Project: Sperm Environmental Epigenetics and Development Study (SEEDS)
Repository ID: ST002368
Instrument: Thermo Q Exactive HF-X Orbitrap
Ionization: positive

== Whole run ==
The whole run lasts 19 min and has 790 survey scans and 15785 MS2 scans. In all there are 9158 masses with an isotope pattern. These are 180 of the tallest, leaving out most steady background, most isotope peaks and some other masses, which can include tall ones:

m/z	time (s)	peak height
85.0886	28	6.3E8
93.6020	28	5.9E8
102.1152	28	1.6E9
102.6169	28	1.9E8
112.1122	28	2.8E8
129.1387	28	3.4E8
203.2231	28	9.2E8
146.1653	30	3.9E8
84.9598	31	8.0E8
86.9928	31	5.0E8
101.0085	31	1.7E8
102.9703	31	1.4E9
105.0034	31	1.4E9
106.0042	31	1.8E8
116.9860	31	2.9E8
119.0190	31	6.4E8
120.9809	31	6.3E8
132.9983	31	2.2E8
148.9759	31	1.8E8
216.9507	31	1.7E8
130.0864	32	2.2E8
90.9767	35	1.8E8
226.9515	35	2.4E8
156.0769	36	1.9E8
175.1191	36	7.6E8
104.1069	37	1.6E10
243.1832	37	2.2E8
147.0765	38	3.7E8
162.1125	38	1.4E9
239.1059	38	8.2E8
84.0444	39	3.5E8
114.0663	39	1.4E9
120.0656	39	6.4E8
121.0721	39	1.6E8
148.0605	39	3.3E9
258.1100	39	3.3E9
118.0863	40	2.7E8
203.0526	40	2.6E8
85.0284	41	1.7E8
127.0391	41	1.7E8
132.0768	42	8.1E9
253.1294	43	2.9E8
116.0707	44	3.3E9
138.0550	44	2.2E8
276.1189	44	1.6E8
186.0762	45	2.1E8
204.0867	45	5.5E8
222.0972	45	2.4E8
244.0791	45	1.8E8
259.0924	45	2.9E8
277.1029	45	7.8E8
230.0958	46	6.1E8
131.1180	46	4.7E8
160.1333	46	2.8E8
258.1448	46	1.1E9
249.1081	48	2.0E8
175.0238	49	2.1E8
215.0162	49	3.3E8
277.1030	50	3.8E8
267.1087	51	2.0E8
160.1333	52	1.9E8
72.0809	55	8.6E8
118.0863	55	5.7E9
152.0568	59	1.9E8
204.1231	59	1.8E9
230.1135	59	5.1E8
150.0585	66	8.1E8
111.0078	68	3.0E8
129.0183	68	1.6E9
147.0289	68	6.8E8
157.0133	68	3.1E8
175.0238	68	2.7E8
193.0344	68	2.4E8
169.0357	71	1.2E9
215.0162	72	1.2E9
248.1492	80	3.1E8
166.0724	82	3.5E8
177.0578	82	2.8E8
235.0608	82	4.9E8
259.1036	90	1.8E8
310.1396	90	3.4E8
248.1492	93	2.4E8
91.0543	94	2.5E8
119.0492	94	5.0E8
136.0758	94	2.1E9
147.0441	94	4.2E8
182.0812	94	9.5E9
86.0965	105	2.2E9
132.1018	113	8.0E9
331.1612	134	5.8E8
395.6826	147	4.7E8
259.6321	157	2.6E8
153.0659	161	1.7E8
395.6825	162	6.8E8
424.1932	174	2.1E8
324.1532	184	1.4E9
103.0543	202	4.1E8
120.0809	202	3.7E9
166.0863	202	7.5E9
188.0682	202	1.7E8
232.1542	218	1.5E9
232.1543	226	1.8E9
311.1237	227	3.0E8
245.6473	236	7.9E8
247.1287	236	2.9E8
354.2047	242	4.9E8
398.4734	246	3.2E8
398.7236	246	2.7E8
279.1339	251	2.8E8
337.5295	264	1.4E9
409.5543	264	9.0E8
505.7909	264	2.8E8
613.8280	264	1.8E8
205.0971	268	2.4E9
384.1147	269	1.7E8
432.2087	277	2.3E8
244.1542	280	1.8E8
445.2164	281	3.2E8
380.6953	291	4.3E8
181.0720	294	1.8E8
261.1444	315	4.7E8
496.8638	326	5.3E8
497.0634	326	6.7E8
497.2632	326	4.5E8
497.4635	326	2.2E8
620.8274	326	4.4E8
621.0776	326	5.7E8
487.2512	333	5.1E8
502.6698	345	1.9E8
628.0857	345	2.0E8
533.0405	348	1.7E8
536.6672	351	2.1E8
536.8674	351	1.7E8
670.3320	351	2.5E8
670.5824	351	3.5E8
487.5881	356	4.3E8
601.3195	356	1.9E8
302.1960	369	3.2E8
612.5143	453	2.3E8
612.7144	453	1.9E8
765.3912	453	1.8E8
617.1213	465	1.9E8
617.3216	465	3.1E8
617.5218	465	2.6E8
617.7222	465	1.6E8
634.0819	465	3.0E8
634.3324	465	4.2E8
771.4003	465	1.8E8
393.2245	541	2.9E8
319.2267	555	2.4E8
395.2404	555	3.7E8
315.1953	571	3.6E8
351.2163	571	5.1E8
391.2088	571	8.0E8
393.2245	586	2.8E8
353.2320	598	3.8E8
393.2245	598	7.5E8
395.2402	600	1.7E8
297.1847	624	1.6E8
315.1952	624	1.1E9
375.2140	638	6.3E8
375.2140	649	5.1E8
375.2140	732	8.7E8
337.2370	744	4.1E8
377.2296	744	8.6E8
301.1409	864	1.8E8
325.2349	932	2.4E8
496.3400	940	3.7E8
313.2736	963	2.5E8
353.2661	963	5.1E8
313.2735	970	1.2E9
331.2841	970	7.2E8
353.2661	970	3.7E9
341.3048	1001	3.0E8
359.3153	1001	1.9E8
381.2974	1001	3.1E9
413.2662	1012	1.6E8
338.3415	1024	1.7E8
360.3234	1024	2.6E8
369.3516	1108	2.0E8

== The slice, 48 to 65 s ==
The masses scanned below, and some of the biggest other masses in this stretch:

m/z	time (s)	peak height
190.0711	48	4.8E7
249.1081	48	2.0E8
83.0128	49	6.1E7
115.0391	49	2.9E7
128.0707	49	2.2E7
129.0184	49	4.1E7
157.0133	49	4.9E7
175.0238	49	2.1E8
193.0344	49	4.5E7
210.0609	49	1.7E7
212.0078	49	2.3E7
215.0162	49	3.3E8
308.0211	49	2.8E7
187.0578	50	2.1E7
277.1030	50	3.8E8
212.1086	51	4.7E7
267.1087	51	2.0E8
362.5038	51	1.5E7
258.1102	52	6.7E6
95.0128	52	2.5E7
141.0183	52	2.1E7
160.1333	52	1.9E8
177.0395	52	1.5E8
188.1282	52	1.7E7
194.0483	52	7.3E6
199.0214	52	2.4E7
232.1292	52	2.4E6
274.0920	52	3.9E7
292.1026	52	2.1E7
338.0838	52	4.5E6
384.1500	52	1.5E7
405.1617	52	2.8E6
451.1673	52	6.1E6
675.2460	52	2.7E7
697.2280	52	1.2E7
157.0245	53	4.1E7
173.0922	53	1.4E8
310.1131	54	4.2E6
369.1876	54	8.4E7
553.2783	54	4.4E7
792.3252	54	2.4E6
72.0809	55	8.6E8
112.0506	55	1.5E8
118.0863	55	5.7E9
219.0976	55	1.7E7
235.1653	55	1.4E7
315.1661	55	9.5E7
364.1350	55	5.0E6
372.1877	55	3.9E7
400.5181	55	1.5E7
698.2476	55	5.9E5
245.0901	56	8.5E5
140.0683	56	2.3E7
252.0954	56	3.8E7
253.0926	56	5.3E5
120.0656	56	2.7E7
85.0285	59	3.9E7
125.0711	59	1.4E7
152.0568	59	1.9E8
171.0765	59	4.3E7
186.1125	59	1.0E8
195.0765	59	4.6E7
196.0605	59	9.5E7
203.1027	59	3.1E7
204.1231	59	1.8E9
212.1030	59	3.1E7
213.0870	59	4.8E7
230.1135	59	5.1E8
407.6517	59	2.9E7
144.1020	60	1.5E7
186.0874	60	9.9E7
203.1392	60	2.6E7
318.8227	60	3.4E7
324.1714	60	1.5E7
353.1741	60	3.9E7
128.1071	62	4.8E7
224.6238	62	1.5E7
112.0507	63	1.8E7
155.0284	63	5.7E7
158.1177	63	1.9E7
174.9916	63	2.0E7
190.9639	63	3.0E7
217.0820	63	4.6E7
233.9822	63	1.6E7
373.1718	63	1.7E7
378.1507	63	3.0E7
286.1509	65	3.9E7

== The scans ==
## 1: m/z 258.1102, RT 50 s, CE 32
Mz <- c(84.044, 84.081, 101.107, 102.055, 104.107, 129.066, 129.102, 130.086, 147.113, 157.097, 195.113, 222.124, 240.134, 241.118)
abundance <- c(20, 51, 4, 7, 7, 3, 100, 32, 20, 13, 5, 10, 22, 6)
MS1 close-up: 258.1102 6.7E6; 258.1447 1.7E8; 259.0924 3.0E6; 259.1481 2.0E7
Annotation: Ion formula C8H21NO6P+; adduct and structure open. The spectrum may be mixed.

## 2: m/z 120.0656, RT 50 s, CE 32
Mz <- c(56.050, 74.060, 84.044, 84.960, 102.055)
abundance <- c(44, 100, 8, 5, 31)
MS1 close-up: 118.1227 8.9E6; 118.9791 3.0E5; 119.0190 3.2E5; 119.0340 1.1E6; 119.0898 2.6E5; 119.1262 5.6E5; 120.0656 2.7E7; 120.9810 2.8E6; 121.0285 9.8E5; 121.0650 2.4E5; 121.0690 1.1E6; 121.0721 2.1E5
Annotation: Ion formula C4H10NO3+; adduct and structure open. Likely class: Carboxylic acids and derivatives.
Assigned peaks:
- 102.055: C4H8NO2+
- 84.044: C4H6NO+
- 74.060: C3H8NO+
- 56.050: C3H6N+

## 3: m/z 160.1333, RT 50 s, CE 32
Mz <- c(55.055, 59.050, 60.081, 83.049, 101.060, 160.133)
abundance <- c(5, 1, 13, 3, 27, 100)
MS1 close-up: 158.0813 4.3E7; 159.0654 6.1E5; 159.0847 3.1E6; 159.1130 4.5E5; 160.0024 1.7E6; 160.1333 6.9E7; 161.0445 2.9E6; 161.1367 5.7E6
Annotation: Ion formula C8H18NO2+; adduct and structure open.
Assigned peaks:
- 160.133: C8H18NO2+ (precursor)
- 101.060: C5H9O2+
- 83.049: C5H7O+
- 60.081: C3H10N+
- 55.055: C4H7+

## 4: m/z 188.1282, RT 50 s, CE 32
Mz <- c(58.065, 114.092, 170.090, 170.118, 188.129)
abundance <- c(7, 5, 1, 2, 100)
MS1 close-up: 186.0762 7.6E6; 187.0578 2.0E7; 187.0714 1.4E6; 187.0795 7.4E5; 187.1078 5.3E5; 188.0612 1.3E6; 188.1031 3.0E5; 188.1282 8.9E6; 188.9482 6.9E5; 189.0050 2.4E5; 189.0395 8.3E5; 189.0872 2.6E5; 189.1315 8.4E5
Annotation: Ion formula C9H18NO3+; adduct and structure open.
Assigned peaks:
- 188.129: C9H18NO3+ (precursor)
- 170.118: C9H16NO2+
- 114.092: C6H12NO+
- 58.065: C3H8N+

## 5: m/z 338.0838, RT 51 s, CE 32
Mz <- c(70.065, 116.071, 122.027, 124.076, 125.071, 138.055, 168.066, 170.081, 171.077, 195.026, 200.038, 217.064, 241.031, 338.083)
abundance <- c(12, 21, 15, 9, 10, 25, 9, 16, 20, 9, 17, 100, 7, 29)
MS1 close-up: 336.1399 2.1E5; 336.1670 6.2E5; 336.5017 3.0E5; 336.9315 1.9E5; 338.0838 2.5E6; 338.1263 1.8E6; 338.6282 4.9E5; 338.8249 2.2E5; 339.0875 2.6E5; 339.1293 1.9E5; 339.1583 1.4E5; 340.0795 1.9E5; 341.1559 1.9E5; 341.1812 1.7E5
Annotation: Ion C11H20N3O5S2+, likely [M+H]+ of C11H19N3O5S2; structure open. Likely class: Carboxylic acids and derivatives.
Assigned peaks:
- 338.083: C11H20N3O5S2+ (precursor)
- 241.031: C6H13N2O4S2+
- 217.064: C8H13N2O3S+
- 200.038: C8H10NO3S+
- 195.026: C5H11N2O2S2+
- 171.077: C7H11N2O3+
- 170.081: C8H12NO3+
- 168.066: C8H10NO3+
- 138.055: C7H8NO2+
- 125.071: C6H9N2O+
- 124.076: C7H10NO+
- 122.027: C3H8NO2S+
- 116.071: C5H10NO2+
- 70.065: C4H8N+
Chance of each structure for C11H19N3O5S2 [M+H]+:
- NC(CSSCC(N)C(=O)N1CCCC1C(=O)O)C(=O)O (in silico): 0.22
- none of these: 0.78

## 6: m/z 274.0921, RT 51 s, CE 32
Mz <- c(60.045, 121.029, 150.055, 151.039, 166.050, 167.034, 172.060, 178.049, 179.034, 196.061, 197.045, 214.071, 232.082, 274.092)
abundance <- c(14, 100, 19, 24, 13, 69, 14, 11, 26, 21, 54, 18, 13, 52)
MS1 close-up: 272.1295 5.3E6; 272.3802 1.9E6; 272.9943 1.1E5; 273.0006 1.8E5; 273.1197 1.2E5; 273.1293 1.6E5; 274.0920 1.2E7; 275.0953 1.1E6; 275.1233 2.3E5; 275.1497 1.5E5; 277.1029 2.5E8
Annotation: Ion formula C11H16NO7+; adduct and structure open. Likely class: Organooxygen compounds.
Assigned peaks:
- 274.092: C11H16NO7+ (precursor)
- 232.082: C9H14NO6+
- 214.071: C9H12NO5+
- 197.045: C9H9O5+
- 196.061: C9H10NO4+
- 179.034: C9H7O4+
- 178.049: C9H8NO3+
- 172.060: C7H10NO4+
- 167.034: C8H7O4+
- 166.050: C8H8NO3+
- 151.039: C8H7O3+
- 150.055: C8H8NO2+
- 121.029: C7H5O2+
- 60.045: C2H6NO+

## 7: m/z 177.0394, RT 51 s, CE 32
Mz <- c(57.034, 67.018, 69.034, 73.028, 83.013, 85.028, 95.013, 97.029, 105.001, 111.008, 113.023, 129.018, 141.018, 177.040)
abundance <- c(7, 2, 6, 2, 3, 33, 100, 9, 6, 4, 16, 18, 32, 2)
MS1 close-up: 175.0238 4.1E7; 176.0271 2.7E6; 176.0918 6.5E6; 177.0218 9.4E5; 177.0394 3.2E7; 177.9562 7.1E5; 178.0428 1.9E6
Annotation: [M+H]+ of Ascorbic acid (C6H8O6); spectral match. O=C1OC(C(O)CO)C(O)=C1O The spectrum does not separate it from OCC(O)c1oc(O)c(O)c1O. Compound class: Organoheterocyclic compounds > Dihydrofurans.
Assigned peaks:
- 177.040: C6H9O6+ (precursor)
- 141.018: C6H5O4+
- 129.018: C5H5O4+
- 113.023: C5H5O3+
- 111.008: C5H3O3+
- 97.029: C5H5O2+
- 95.013: C5H3O2+
- 85.028: C4H5O2+
- 83.013: C4H3O2+
- 73.028: C3H5O2+
- 69.034: C4H5O+
- 67.018: C4H3O+
- 57.034: C3H5O+

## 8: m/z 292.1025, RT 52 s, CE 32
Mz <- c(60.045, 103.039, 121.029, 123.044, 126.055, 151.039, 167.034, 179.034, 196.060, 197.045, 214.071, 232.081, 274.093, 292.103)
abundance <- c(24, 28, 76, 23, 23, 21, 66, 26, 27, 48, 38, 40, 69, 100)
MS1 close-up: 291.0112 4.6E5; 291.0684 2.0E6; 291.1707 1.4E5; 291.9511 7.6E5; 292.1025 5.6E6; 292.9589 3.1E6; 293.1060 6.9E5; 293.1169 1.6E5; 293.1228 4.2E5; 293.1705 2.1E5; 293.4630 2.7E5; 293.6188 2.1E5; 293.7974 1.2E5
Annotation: Ion formula C11H18NO8+; adduct and structure open. Likely class: Organooxygen compounds.
Assigned peaks:
- 292.103: C11H18NO8+ (precursor)
- 274.093: C11H16NO7+
- 232.081: C9H14NO6+
- 214.071: C9H12NO5+
- 197.045: C9H9O5+
- 196.060: C9H10NO4+
- 179.034: C9H7O4+
- 167.034: C8H7O4+
- 151.039: C8H7O3+
- 126.055: C6H8NO2+
- 123.044: C7H7O2+
- 121.029: C7H5O2+
- 103.039: C4H7O3+
- 60.045: C2H6NO+

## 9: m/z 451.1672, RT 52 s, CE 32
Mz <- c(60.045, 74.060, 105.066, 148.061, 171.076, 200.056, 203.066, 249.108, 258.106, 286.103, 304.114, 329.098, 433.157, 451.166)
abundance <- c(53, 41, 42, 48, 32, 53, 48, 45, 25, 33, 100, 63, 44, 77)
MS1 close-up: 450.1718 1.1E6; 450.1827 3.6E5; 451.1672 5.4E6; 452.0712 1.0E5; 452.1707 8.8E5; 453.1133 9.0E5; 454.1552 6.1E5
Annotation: Ion C16H27N4O11+, likely [M+H]+ of C16H26N4O11; structure open. Likely class: Polypeptides.
Assigned peaks:
- 451.166: C16H27N4O11+ (precursor)
- 433.157: C16H25N4O10+
- 329.098: C13H17N2O8+
- 304.114: C11H18N3O7+
- 286.103: C11H16N3O6+
- 249.108: C9H17N2O6+
- 203.066: C7H11N2O5+
- 200.056: C8H10NO5+
- 171.076: C7H11N2O3+
- 148.061: C5H10NO4+
- 105.066: C3H9N2O2+
- 74.060: C3H8NO+
- 60.045: C2H6NO+
Chance of each structure for C16H26N4O11 [M+H]+:
- CC(O)C(NC(=O)C(CC(=O)O)NC(=O)C(N)CO)C(=O)NC(CCC(=O)O)C(=O)O (in silico): 0.20
- none of these: 0.80

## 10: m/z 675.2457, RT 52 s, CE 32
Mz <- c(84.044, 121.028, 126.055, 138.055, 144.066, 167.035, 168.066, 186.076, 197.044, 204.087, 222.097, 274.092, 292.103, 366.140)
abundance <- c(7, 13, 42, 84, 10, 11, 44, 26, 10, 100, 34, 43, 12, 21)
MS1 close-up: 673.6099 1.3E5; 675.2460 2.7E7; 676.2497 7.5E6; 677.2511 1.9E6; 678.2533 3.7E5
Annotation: Neutral formula C25H42N2O19 ([M+H]+); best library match 3'-SLN, SMILES CC(=O)NC1C(O)OC(CO)C(OC2OC(CO)C(O)C(OC3(C(=O)O)CC(O)C(NC(C)=O)C(C(O)C(O)CO)O3)C2O)C1O. Alternative with the same formula: 6'-SLN (CC(=O)NC1C(O)OC(CO)C(OC2OC(COC3(C(=O)O)CC(O)C(NC(C)=O)C(C(O)C(O)CO)O3)C(O)C(O)C2O)C1O). Class: Organic oxygen compounds / Organooxygen compounds.
Assigned peaks:
- 366.140: C14H24NO10+
- 292.103: C11H18NO8+
- 274.092: C11H16NO7+
- 222.097: C8H16NO6+
- 204.087: C8H14NO5+
- 197.044: C9H9O5+
- 186.076: C8H12NO4+
- 168.066: C8H10NO3+
- 167.035: C8H7O4+
- 144.066: C6H10NO3+
- 138.055: C7H8NO2+
- 126.055: C6H8NO2+
- 121.028: C7H5O2+
- 84.044: C4H6NO+

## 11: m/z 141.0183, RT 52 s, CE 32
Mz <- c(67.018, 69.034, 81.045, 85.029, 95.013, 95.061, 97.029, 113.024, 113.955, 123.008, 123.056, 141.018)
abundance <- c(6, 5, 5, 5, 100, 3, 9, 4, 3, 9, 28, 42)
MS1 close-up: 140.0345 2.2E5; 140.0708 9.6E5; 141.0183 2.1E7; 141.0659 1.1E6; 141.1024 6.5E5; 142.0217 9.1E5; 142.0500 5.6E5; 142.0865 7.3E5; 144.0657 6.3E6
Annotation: Comes out with scan 7, and together they fit one molecule, C6H8O6, as [M+H]+ there and [M+H-2H2O]+ here. So this ion is probably C6H5O4+.
Assigned peaks:
- 141.018: C6H5O4+ (precursor)
- 97.029: C5H5O2+
- 95.013: C5H3O2+
- 85.029: C4H5O2+
- 69.034: C4H5O+
- 67.018: C4H3O+

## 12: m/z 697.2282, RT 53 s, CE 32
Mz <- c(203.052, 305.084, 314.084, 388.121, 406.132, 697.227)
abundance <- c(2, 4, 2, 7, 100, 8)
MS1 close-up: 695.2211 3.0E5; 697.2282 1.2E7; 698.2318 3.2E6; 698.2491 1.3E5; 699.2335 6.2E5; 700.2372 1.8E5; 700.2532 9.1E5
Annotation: Elutes with scan 10, and the two masses fit one molecule, C25H42N2O19, as [M+H]+ there and [M+Na]+ here. The ion is then C25H42N2NaO19+.
Assigned peaks:
- 697.227: C25H42N2NaO19+ (precursor)
- 406.132: C14H25NNaO11+
- 388.121: C14H23NNaO10+
Chance of each structure for C25H42N2O19 [M+Na]+:
- CC(=O)NC1C(O)OC(COC2(C(=O)O)CC(O)C(NC(C)=O)C(C(O)C(O)CO)O2)C(OC2OC(CO)C(O)C(O)C2O)C1O: 0.07
- 3'-SLN, CC(=O)NC1C(O)OC(CO)C(OC2OC(CO)C(O)C(OC3(C(=O)O)CC(O)C(NC(C)=O)C(C(O)C(O)CO)O3)C2O)C1O: 0.07
- CC(=O)NC1C(O)OC(CO)C(OC2OC(CO)C(OC3(C(=O)O)CC(O)C(NC(C)=O)C(C(O)C(O)CO)O3)C(O)C2O)C1O: 0.07
- 6'-SLN, CC(=O)NC1C(O)OC(CO)C(OC2OC(COC3(C(=O)O)CC(O)C(NC(C)=O)C(C(O)C(O)CO)O3)C(O)C(O)C2O)C1O: 0.06
- Adgggg, CC(=O)NC1C(O)CC(OC2C(O)C(CO)OC(OC3C(O)C(CO)OC(O)C3NC(C)=O)C2O)(C(=O)O)OC1C(O)C(O)CO: 0.04
- none of these: 0.69

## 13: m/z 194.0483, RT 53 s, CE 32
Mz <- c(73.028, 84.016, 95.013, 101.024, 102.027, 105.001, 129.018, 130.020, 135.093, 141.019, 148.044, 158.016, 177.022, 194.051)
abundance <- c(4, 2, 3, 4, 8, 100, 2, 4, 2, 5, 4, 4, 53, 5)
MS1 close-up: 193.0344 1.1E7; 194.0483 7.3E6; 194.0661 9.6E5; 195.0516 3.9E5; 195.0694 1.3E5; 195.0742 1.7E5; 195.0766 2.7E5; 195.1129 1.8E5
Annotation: Ion formula C6H12NO4S+; adduct and structure open. Likely class: Carboxylic acids and derivatives.
Assigned peaks:
- 177.022: C6H9O4S+
- 105.001: C3H5O2S+
- 73.028: C3H5O2+

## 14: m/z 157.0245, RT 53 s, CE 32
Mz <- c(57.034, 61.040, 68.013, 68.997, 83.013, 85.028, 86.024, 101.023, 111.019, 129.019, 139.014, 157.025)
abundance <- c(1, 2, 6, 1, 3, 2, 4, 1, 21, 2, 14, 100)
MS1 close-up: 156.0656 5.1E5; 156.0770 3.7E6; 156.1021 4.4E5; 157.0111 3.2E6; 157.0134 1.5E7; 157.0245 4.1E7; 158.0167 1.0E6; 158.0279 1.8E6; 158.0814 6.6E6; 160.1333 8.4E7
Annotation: Neutral formula C5H4N2O4 ([M+H]+); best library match Orotic acid, SMILES O=C(O)c1cc(O)nc(O)n1. Class: Diazines.
Assigned peaks:
- 157.025: C5H5N2O4+ (precursor)
- 139.014: C5H3N2O3+
- 111.019: C4H3N2O2+
- 86.024: C3H4NO2+
- 68.997: C3HO2+
- 68.013: C3H2NO+

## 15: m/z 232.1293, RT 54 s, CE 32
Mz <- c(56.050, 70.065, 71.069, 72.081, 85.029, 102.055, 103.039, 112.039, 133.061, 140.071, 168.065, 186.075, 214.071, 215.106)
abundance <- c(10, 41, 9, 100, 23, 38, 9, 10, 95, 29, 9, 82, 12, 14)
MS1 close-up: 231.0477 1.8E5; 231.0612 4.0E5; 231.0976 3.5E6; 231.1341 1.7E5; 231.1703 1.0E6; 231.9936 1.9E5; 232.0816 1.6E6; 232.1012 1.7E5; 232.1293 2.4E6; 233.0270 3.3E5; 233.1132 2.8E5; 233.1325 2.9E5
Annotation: Ion C9H18N3O4+, likely [M+H]+ of C9H17N3O4; structure open. Likely class: Carboxylic acids and derivatives.
Assigned peaks:
- 168.065: C8H10NO3+
- 140.071: C7H10NO2+
- 133.061: C4H9N2O3+
- 112.039: C5H6NO2+
- 103.039: C4H7O3+
- 102.055: C4H8NO2+
- 85.029: C4H5O2+
- 72.081: C4H10N+
- 70.065: C4H8N+
- 56.050: C3H6N+
Chance of each structure for C9H17N3O4 [M+H]+:
- H-Val-Asn-OH, CC(C)C(N)C(=O)NC(CC(N)=O)C(=O)O: 0.28
- none of these: 0.72

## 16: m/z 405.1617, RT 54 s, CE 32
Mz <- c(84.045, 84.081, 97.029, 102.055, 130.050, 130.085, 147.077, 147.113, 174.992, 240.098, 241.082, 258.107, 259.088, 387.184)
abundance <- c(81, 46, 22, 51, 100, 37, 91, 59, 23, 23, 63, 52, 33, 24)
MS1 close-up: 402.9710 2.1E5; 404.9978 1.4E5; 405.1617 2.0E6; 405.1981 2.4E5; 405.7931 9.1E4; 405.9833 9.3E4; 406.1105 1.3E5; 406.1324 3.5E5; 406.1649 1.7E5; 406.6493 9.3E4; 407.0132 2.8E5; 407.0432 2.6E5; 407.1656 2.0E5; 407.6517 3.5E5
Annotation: Ion C15H25N4O9+, likely [M+H]+ of C15H24N4O9; structure open.
Assigned peaks:
- 259.088: C5H15N4O8+
- 241.082: C10H13N2O5+
- 240.098: C10H14N3O4+
- 147.113: C6H15N2O2+
- 147.077: C5H11N2O3+
- 130.050: C5H8NO3+
- 102.055: C4H8NO2+
- 97.029: C5H5O2+
- 84.081: C5H10N+
- 84.045: C4H6NO+

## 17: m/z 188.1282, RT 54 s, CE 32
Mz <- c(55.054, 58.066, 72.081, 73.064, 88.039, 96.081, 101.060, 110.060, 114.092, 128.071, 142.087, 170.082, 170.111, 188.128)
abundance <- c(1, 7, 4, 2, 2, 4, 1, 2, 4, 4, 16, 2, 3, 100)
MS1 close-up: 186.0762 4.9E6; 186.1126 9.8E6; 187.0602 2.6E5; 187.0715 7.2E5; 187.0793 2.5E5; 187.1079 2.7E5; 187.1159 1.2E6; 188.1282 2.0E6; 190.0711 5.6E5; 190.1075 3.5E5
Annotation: Ion formula C9H18NO3+; adduct and structure open.
Assigned peaks:
- 188.128: C9H18NO3+ (precursor)
- 142.087: C7H12NO2+
- 128.071: C6H10NO2+
- 114.092: C6H12NO+
- 110.060: C6H8NO+
- 101.060: C5H9O2+
- 96.081: C6H10N+
- 88.039: C3H6NO2+
- 73.064: C4H9O+
- 72.081: C4H10N+
- 58.066: C3H8N+
- 55.054: C4H7+

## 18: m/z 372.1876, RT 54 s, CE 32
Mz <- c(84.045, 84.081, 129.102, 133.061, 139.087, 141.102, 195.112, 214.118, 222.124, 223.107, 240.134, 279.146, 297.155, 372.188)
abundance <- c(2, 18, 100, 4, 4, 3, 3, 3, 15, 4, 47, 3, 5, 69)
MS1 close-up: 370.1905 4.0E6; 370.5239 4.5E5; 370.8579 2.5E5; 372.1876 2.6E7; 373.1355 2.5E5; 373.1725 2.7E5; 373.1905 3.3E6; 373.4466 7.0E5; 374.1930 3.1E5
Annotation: Ion C15H26N5O6+, likely [M+H]+ of C15H25N5O6; structure open. Likely class: Polypeptides.
Assigned peaks:
- 372.188: C15H26N5O6+ (precursor)
- 297.155: C13H21N4O4+
- 240.134: C11H18N3O3+
- 223.107: C11H15N2O3+
- 222.124: C11H16N3O2+
- 139.087: C7H11N2O+
- 133.061: C4H9N2O3+
- 129.102: C6H13N2O+
- 84.081: C5H10N+
Chance of each structure for C15H25N5O6 [M+H]+:
- NCCCCC(NC(=O)C1CCC(=O)N1)C(=O)NCC(=O)NCC(=O)O (in silico): 0.20
- none of these: 0.80

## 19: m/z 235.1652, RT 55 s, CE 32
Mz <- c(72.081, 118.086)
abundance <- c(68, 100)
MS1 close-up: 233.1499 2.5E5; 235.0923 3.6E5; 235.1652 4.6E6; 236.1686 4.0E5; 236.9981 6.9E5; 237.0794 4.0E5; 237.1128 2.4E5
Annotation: Ion formula C10H23N2O4+; adduct and structure open. Likely class: Carboxylic acids and derivatives.
Assigned peaks:
- 118.086: C5H12NO2+
- 72.081: C4H10N+

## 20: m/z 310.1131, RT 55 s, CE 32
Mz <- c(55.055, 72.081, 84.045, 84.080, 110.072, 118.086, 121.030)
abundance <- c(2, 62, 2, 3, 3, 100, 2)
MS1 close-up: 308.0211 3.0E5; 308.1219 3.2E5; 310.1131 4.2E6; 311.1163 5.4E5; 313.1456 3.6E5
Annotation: Ion C11H20NO9+, likely [M+H]+ of C11H19NO9; structure open. Likely class: Carboxylic acids and derivatives.
Assigned peaks:
- 118.086: C5H12NO2+
- 72.081: C4H10N+
Chance of each structure for C11H19NO9 [M+H]+:
- CC(C)C(NC(=O)C(O)C(O)C(O)C(O)C(=O)O)C(=O)O (in silico): 0.16
- none of these: 0.84

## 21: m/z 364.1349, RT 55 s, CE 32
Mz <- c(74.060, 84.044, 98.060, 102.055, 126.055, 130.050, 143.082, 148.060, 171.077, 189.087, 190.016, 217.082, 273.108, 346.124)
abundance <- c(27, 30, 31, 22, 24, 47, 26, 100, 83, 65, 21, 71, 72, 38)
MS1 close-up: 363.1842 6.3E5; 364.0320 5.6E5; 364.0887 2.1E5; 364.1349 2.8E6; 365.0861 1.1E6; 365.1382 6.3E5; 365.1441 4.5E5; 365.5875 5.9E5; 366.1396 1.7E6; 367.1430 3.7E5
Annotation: Ion C13H22N3O9+, likely [M+H]+ of C13H21N3O9; structure open.
Assigned peaks:
- 346.124: C13H20N3O8+
- 273.108: C11H17N2O6+
- 217.082: C8H13N2O5+
- 189.087: C7H13N2O4+
- 171.077: C7H11N2O3+
- 148.060: C5H10NO4+
- 143.082: C6H11N2O2+
- 130.050: C5H8NO3+
- 126.055: C6H8NO2+
- 102.055: C4H8NO2+
- 98.060: C5H8NO+
- 84.044: C4H6NO+
- 74.060: C3H8NO+

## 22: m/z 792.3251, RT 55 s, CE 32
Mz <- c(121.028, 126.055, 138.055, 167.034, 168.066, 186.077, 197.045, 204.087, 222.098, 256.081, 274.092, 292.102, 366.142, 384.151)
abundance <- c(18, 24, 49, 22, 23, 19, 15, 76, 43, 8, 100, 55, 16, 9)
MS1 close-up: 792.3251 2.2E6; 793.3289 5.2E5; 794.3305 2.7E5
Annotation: Small ions: 168.066 C8H10NO3+, 138.055 C7H8NO2+, 126.055 C6H8NO2+.

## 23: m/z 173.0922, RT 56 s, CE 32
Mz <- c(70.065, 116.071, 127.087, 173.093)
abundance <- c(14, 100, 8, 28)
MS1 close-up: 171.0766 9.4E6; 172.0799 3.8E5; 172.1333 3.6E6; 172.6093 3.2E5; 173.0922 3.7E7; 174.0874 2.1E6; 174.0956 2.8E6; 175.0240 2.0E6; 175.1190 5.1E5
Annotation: [M+H]+ of C7H12N2O3; a weak lead is Glycyl-L-proline, NCC(=O)N1CCCC1C(=O)O or something close to it. Likely class: Carboxylic acids and derivatives.
Assigned peaks:
- 173.093: C7H13N2O3+ (precursor)
- 127.087: C6H11N2O+
- 116.071: C5H10NO2+
- 70.065: C4H8N+
Chance of each structure for C7H12N2O3 [M+H]+:
- Glycyl-L-proline, NCC(=O)N1CCCC1C(=O)O: 0.45
- none of these: 0.55

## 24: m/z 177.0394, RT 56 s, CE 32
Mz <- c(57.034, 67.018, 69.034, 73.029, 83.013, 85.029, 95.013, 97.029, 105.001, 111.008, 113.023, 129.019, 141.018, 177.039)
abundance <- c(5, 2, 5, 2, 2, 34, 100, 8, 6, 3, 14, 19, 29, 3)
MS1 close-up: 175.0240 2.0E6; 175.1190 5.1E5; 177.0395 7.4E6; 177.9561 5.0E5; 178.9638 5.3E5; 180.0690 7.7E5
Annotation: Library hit: Ascorbic acid; C6H8O6; [M+H]+; C1(C(O)CO)OC(=O)C(O)=C1O. Could also be OCC(O)c1oc(O)c(O)c1O. Class: Organoheterocyclic compounds / Dihydrofurans.
Assigned peaks:
- 177.039: C6H9O6+ (precursor)
- 141.018: C6H5O4+
- 129.019: C5H5O4+
- 113.023: C5H5O3+
- 111.008: C5H3O3+
- 97.029: C5H5O2+
- 95.013: C5H3O2+
- 85.029: C4H5O2+
- 83.013: C4H3O2+
- 73.029: C3H5O2+
- 69.034: C4H5O+
- 67.018: C4H3O+
- 57.034: C3H5O+

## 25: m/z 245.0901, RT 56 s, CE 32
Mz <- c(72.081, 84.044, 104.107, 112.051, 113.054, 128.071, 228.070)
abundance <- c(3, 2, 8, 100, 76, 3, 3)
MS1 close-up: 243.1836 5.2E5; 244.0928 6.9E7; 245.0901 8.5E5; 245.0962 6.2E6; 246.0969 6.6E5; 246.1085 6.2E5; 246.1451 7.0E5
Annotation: Tentative composition C11H14N2NaO3+. This ion alone may not settle the call. The spectrum may be mixed.

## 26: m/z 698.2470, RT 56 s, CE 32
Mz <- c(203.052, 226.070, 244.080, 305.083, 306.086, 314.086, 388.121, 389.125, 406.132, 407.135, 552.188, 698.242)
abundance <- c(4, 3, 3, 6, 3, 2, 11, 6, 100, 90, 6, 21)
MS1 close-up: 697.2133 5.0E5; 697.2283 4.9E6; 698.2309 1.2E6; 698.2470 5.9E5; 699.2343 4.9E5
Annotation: [M+Na]+ of C26H45NO19: Glycan Le-b Tetra, CC(=O)NC1C(O)OC(CO)C(OC2OC(C)C(O)C(O)C2O)C1OC1OC(CO)C(O)C(O)C1OC1OC(C)C(O)C(O)C1O, or an isomer much like it. Likely class: Organooxygen compounds.
Assigned peaks:
- 698.242: C26H45NNaO19+ (precursor)
- 406.132: C14H25NNaO11+
- 388.121: C14H23NNaO10+

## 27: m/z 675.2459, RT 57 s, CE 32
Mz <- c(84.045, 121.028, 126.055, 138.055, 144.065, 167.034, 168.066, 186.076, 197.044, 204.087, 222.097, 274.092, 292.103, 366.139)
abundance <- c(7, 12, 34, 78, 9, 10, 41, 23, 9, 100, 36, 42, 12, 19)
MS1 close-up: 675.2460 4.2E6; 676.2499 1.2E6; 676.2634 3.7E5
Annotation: Putatively 3'-SLN (C25H42N2O19, [M+H]+): CC(=O)NC1C(O)OC(CO)C(OC2OC(CO)C(O)C(OC3(C(=O)O)CC(O)C(NC(C)=O)C(C(O)C(O)CO)O3)C2O)C1O Ambiguous: 6'-SLN (CC(=O)NC1C(O)OC(CO)C(OC2OC(COC3(C(=O)O)CC(O)C(NC(C)=O)C(C(O)C(O)CO)O3)C(O)C(O)C2O)C1O) fits too. (Organooxygen compounds).
Assigned peaks:
- 366.139: C14H24NO10+
- 292.103: C11H18NO8+
- 274.092: C11H16NO7+
- 222.097: C8H16NO6+
- 204.087: C8H14NO5+
- 197.044: C9H9O5+
- 186.076: C8H12NO4+
- 168.066: C8H10NO3+
- 167.034: C8H7O4+
- 144.065: C6H10NO3+
- 138.055: C7H8NO2+
- 126.055: C6H8NO2+
- 121.028: C7H5O2+
- 84.045: C4H6NO+

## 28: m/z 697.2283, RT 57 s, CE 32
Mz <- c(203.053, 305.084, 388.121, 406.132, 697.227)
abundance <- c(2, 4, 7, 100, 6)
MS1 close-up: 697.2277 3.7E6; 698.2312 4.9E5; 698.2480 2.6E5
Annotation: Appears at about the same time as scan 10, and together they fit one molecule, C25H42N2O19, as [M+H]+ there and [M+Na]+ here. So this ion is probably C25H42N2NaO19+.
Assigned peaks:
- 697.227: C25H42N2NaO19+ (precursor)
- 406.132: C14H25NNaO11+
- 388.121: C14H23NNaO10+
Chance of each structure for C25H42N2O19 [M+Na]+:
- CC(=O)NC1C(O)OC(COC2(C(=O)O)CC(O)C(NC(C)=O)C(C(O)C(O)CO)O2)C(OC2OC(CO)C(O)C(O)C2O)C1O: 0.07
- 3'-SLN, CC(=O)NC1C(O)OC(CO)C(OC2OC(CO)C(O)C(OC3(C(=O)O)CC(O)C(NC(C)=O)C(C(O)C(O)CO)O3)C2O)C1O: 0.07
- CC(=O)NC1C(O)OC(CO)C(OC2OC(CO)C(OC3(C(=O)O)CC(O)C(NC(C)=O)C(C(O)C(O)CO)O3)C(O)C2O)C1O: 0.07
- 6'-SLN, CC(=O)NC1C(O)OC(CO)C(OC2OC(COC3(C(=O)O)CC(O)C(NC(C)=O)C(C(O)C(O)CO)O3)C(O)C(O)C2O)C1O: 0.06
- Adgggg, CC(=O)NC1C(O)CC(OC2C(O)C(CO)OC(OC3C(O)C(CO)OC(O)C3NC(C)=O)C2O)(C(=O)O)OC1C(O)C(O)CO: 0.04
- none of these: 0.69

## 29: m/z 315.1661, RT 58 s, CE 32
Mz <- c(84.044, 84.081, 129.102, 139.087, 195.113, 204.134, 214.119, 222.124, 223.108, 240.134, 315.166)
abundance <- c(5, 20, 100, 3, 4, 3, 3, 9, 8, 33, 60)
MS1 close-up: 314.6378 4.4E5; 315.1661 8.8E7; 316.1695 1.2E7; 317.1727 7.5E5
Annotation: Ion formula C13H23N4O5+; adduct and structure open.
Assigned peaks:
- 315.166: C13H23N4O5+ (precursor)
- 240.134: C11H18N3O3+
- 223.108: C11H15N2O3+
- 222.124: C11H16N3O2+
- 195.113: C10H15N2O2+
- 129.102: C6H13N2O+
- 84.081: C5H10N+
- 84.044: C4H6NO+

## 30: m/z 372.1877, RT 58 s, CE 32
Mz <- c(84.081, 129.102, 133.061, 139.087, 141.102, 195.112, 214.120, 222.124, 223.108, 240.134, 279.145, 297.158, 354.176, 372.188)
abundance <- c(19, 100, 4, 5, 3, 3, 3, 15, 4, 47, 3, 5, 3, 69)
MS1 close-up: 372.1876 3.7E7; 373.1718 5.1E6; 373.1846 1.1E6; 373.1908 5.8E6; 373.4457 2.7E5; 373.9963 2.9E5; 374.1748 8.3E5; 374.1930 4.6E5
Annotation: Ion C15H26N5O6+, likely [M+H]+ of C15H25N5O6; structure open. Likely class: Polypeptides.
Assigned peaks:
- 372.188: C15H26N5O6+ (precursor)
- 240.134: C11H18N3O3+
- 222.124: C11H16N3O2+
- 139.087: C7H11N2O+
- 133.061: C4H9N2O3+
- 129.102: C6H13N2O+
- 84.081: C5H10N+
Chance of each structure for C15H25N5O6 [M+H]+:
- NCCCCC(NC(=O)C1CCC(=O)N1)C(=O)NCC(=O)NCC(=O)O (in silico): 0.20
- none of these: 0.80

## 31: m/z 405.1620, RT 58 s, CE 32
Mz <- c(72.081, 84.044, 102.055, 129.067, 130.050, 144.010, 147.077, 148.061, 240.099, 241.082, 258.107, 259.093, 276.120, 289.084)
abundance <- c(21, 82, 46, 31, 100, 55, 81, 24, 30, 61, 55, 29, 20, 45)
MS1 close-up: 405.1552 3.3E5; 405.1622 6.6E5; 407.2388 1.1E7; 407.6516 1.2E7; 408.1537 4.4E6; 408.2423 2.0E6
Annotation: Ion C15H25N4O9+, likely [M+H]+ of C15H24N4O9; structure open.
Assigned peaks:
- 276.120: C10H18N3O6+
- 259.093: C10H15N2O6+
- 241.082: C10H13N2O5+
- 240.099: C10H14N3O4+
- 148.061: C5H10NO4+
- 147.077: C5H11N2O3+
- 130.050: C5H8NO3+
- 129.067: C5H9N2O2+
- 102.055: C4H8NO2+
- 84.044: C4H6NO+
- 72.081: C4H10N+

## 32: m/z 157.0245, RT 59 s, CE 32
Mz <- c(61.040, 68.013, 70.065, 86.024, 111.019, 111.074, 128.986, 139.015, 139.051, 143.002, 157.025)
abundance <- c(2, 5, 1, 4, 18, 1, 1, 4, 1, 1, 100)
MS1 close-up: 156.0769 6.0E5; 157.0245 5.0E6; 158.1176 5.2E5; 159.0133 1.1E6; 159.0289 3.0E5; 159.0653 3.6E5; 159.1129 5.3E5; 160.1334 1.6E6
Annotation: Ion C5H5N2O4+, likely [M+H]+ of C5H4N2O4; structure open. Likely class: Diazines.
Assigned peaks:
- 157.025: C5H5N2O4+ (precursor)
- 111.019: C4H3N2O2+
- 86.024: C3H4NO2+
- 68.013: C3H2NO+
Chance of each structure for C5H4N2O4 [M+H]+:
- Orotic acid, O=C(O)c1cc(O)nc(O)n1: 0.35
- 5-hydroxy-6-oxo-1H-pyrimidine-2-carboxylic acid, O=C(O)c1ncc(O)c(=O)[nH]1: 0.07
- 4,6-dioxo-1H-pyrimidine-2-carboxylic acid, O=C1CC(=O)NC(C(=O)O)=N1 (in silico): 0.03
- none of these: 0.55

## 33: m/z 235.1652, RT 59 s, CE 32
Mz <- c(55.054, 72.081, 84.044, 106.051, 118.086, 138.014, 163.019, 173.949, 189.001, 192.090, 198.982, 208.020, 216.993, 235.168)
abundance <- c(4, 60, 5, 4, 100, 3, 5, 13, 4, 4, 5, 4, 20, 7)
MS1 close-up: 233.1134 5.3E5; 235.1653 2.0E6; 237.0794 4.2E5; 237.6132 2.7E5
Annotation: Ion formula C10H23N2O4+; adduct and structure open. Likely class: Carboxylic acids and derivatives.
Assigned peaks:
- 235.168: C10H23N2O4+ (precursor)
- 118.086: C5H12NO2+
- 106.051: C3H8NO3+
- 84.044: C4H6NO+
- 72.081: C4H10N+

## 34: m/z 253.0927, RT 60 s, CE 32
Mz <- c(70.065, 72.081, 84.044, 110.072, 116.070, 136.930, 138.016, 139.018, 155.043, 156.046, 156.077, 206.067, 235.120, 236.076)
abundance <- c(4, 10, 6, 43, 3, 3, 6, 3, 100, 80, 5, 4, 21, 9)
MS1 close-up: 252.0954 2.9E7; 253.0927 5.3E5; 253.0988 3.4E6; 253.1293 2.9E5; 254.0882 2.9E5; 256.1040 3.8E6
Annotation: Small ions: 156.077 C6H10N3O2+, 110.072 C5H8N3+, 84.044 C4H6NO+, 72.081 C4H10N+. Commonly read as 110.072 (histidine immonium), though other structures fit. The spectrum may be mixed.

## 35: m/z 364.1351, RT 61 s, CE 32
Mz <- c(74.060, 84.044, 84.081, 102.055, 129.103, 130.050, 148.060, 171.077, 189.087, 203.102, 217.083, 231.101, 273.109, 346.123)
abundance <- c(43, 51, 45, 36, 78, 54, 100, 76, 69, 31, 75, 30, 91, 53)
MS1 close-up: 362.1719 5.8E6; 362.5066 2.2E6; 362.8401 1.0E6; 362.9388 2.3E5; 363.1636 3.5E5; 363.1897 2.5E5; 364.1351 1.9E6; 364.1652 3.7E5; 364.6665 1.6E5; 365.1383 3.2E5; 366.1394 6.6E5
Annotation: Ion C13H22N3O9+, likely [M+H]+ of C13H21N3O9; structure open.
Assigned peaks:
- 273.109: C11H17N2O6+
- 231.101: C12H13N3O2+•
- 217.083: C8H13N2O5+
- 203.102: C8H15N2O4+
- 189.087: C7H13N2O4+
- 171.077: C7H11N2O3+
- 148.060: C5H10NO4+
- 130.050: C5H8NO3+
- 129.103: C6H13N2O+
- 102.055: C4H8NO2+
- 84.081: C5H10N+
- 84.044: C4H6NO+
- 74.060: C3H8NO+

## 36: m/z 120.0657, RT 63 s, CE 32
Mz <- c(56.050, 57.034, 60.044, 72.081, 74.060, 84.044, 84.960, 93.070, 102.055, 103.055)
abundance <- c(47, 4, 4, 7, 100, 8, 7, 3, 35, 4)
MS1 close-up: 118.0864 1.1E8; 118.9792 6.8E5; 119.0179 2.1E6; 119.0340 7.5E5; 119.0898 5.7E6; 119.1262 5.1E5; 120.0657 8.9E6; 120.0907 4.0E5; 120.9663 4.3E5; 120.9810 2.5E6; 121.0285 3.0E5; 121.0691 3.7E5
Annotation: Ion C4H10NO3+, likely [M+H]+ of C4H9NO3; structure open. Likely class: Carboxylic acids and derivatives.
Assigned peaks:
- 102.055: C4H8NO2+
- 84.044: C4H6NO+
- 74.060: C3H8NO+
- 56.050: C3H6N+
Chance of each structure for C4H9NO3 [M+H]+:
- threonine, CC(O)C(N)C(=O)O: 0.16
- none of these: 0.84

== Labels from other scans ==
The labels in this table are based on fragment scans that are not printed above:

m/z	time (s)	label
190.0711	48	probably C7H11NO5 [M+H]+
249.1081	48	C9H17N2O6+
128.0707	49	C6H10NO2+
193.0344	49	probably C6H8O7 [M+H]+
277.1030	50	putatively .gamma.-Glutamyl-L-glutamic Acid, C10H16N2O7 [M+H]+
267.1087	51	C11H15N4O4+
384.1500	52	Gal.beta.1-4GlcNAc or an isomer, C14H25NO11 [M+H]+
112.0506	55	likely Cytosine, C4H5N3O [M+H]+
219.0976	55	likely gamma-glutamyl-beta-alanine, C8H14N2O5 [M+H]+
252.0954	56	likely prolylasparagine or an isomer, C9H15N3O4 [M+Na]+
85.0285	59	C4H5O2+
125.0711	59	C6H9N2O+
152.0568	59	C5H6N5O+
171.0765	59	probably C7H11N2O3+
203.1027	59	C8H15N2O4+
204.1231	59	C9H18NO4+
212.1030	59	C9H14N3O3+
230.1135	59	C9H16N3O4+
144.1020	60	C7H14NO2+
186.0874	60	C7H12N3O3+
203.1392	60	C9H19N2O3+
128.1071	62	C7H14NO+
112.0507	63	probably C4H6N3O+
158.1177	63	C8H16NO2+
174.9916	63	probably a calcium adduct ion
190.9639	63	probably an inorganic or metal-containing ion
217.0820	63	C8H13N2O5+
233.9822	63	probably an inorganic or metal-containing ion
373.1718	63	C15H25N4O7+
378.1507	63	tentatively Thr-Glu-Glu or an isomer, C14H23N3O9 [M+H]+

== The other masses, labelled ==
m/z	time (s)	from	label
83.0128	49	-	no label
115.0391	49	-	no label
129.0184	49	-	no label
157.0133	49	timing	probably [M+H-2H2O]+ of the molecule that gives 193.0344 (C6H8O7)
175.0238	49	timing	probably [M+H-H2O]+ of the molecule that gives 193.0344 (C6H8O7)
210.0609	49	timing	probably [M+NH4]+ of the molecule that gives 193.0344 (C6H8O7)
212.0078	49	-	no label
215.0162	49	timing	probably [M+Na]+ of the molecule that gives 193.0344 (C6H8O7)
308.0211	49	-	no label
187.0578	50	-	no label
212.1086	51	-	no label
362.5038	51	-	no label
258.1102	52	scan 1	probably C8H21NO6P+ (the spectrum may be mixed)
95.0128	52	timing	probably an in-source fragment of the molecule that gives 177.0395 (putatively Ascorbic acid or an isomer)
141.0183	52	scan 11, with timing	probably [M+H-2H2O]+ of the molecule that gives 177.0395 (putatively Ascorbic acid or an isomer)
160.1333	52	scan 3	C8H18NO2+
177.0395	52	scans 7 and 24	putatively Ascorbic acid or an isomer, C6H8O6 [M+H]+
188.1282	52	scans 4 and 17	C9H18NO3+
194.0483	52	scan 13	C6H12NO4S+
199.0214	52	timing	probably [M+Na]+ of the molecule that gives 177.0395 (putatively Ascorbic acid or an isomer)
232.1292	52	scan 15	probably C9H17N3O4 [M+H]+
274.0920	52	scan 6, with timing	C11H16NO7+, probably an in-source fragment of the molecule that gives 675.2460 (putatively 3'-SLN or an isomer)
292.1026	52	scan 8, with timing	C11H18NO8+, probably an in-source fragment of the molecule that gives 675.2460 (putatively 3'-SLN or an isomer)
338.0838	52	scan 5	probably C11H19N3O5S2 [M+H]+
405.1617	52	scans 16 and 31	probably C15H24N4O9 [M+H]+
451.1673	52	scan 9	probably C16H26N4O11 [M+H]+
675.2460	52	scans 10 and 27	putatively 3'-SLN or an isomer, C25H42N2O19 [M+H]+
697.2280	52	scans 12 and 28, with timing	probably [M+Na]+ of the molecule that gives 675.2460 (putatively 3'-SLN or an isomer)
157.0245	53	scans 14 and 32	putatively Orotic acid, C5H4N2O4 [M+H]+
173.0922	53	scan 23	tentatively Glycyl-L-proline or an isomer, C7H12N2O3 [M+H]+
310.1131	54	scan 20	probably C11H19NO9 [M+H]+
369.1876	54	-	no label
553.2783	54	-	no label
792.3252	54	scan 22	no label
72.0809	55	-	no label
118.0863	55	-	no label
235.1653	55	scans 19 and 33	C10H23N2O4+
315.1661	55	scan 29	C13H23N4O5+
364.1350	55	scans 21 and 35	probably C13H21N3O9 [M+H]+
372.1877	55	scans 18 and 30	probably C15H25N5O6 [M+H]+
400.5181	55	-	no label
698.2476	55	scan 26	Glycan Le-b Tetra or an isomer, C26H45NO19 [M+Na]+
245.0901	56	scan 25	tentatively C11H14N2NaO3+ (the spectrum may be mixed)
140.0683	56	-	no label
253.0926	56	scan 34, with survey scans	probably an isotope peak of 252.0954
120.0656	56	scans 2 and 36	probably C4H9NO3 [M+H]+
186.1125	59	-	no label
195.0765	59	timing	probably [M+H-H2O]+ of the molecule that gives 230.1135 (C9H12N2O4)
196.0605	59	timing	probably [M+H-NH3]+ of the molecule that gives 230.1135 (C9H12N2O4)
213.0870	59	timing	probably [M+H]+ of the molecule that gives 230.1135 (C9H12N2O4)
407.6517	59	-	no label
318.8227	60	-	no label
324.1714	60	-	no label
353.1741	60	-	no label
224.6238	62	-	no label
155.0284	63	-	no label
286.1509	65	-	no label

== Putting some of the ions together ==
- At 49 s, 5 masses probably come from one molecule, C6H8O7: 193.0344 [M+H]+, 215.0162 [M+Na]+, 210.0609 [M+NH4]+, 175.0238 [M+H-H2O]+ and 157.0133 [M+H-2H2O]+.
- At 52 s, 4 masses probably come from one molecule, putatively Ascorbic acid or an isomer (C6H8O6): 177.0395 [M+H]+, 199.0214 [M+Na]+, 141.0183 [M+H-2H2O]+ and 95.0128 fragment.
- At 52 s, 4 masses probably come from one molecule, putatively 3'-SLN or an isomer (C25H42N2O19): 675.2460 [M+H]+, 697.2280 [M+Na]+, 274.0920 fragment and 292.1026 fragment.
- At 59 s, 4 masses probably come from one molecule, C9H12N2O4: 230.1135 [M+NH4]+, 213.0870 [M+H]+, 195.0765 [M+H-H2O]+ and 196.0605 [M+H-NH3]+.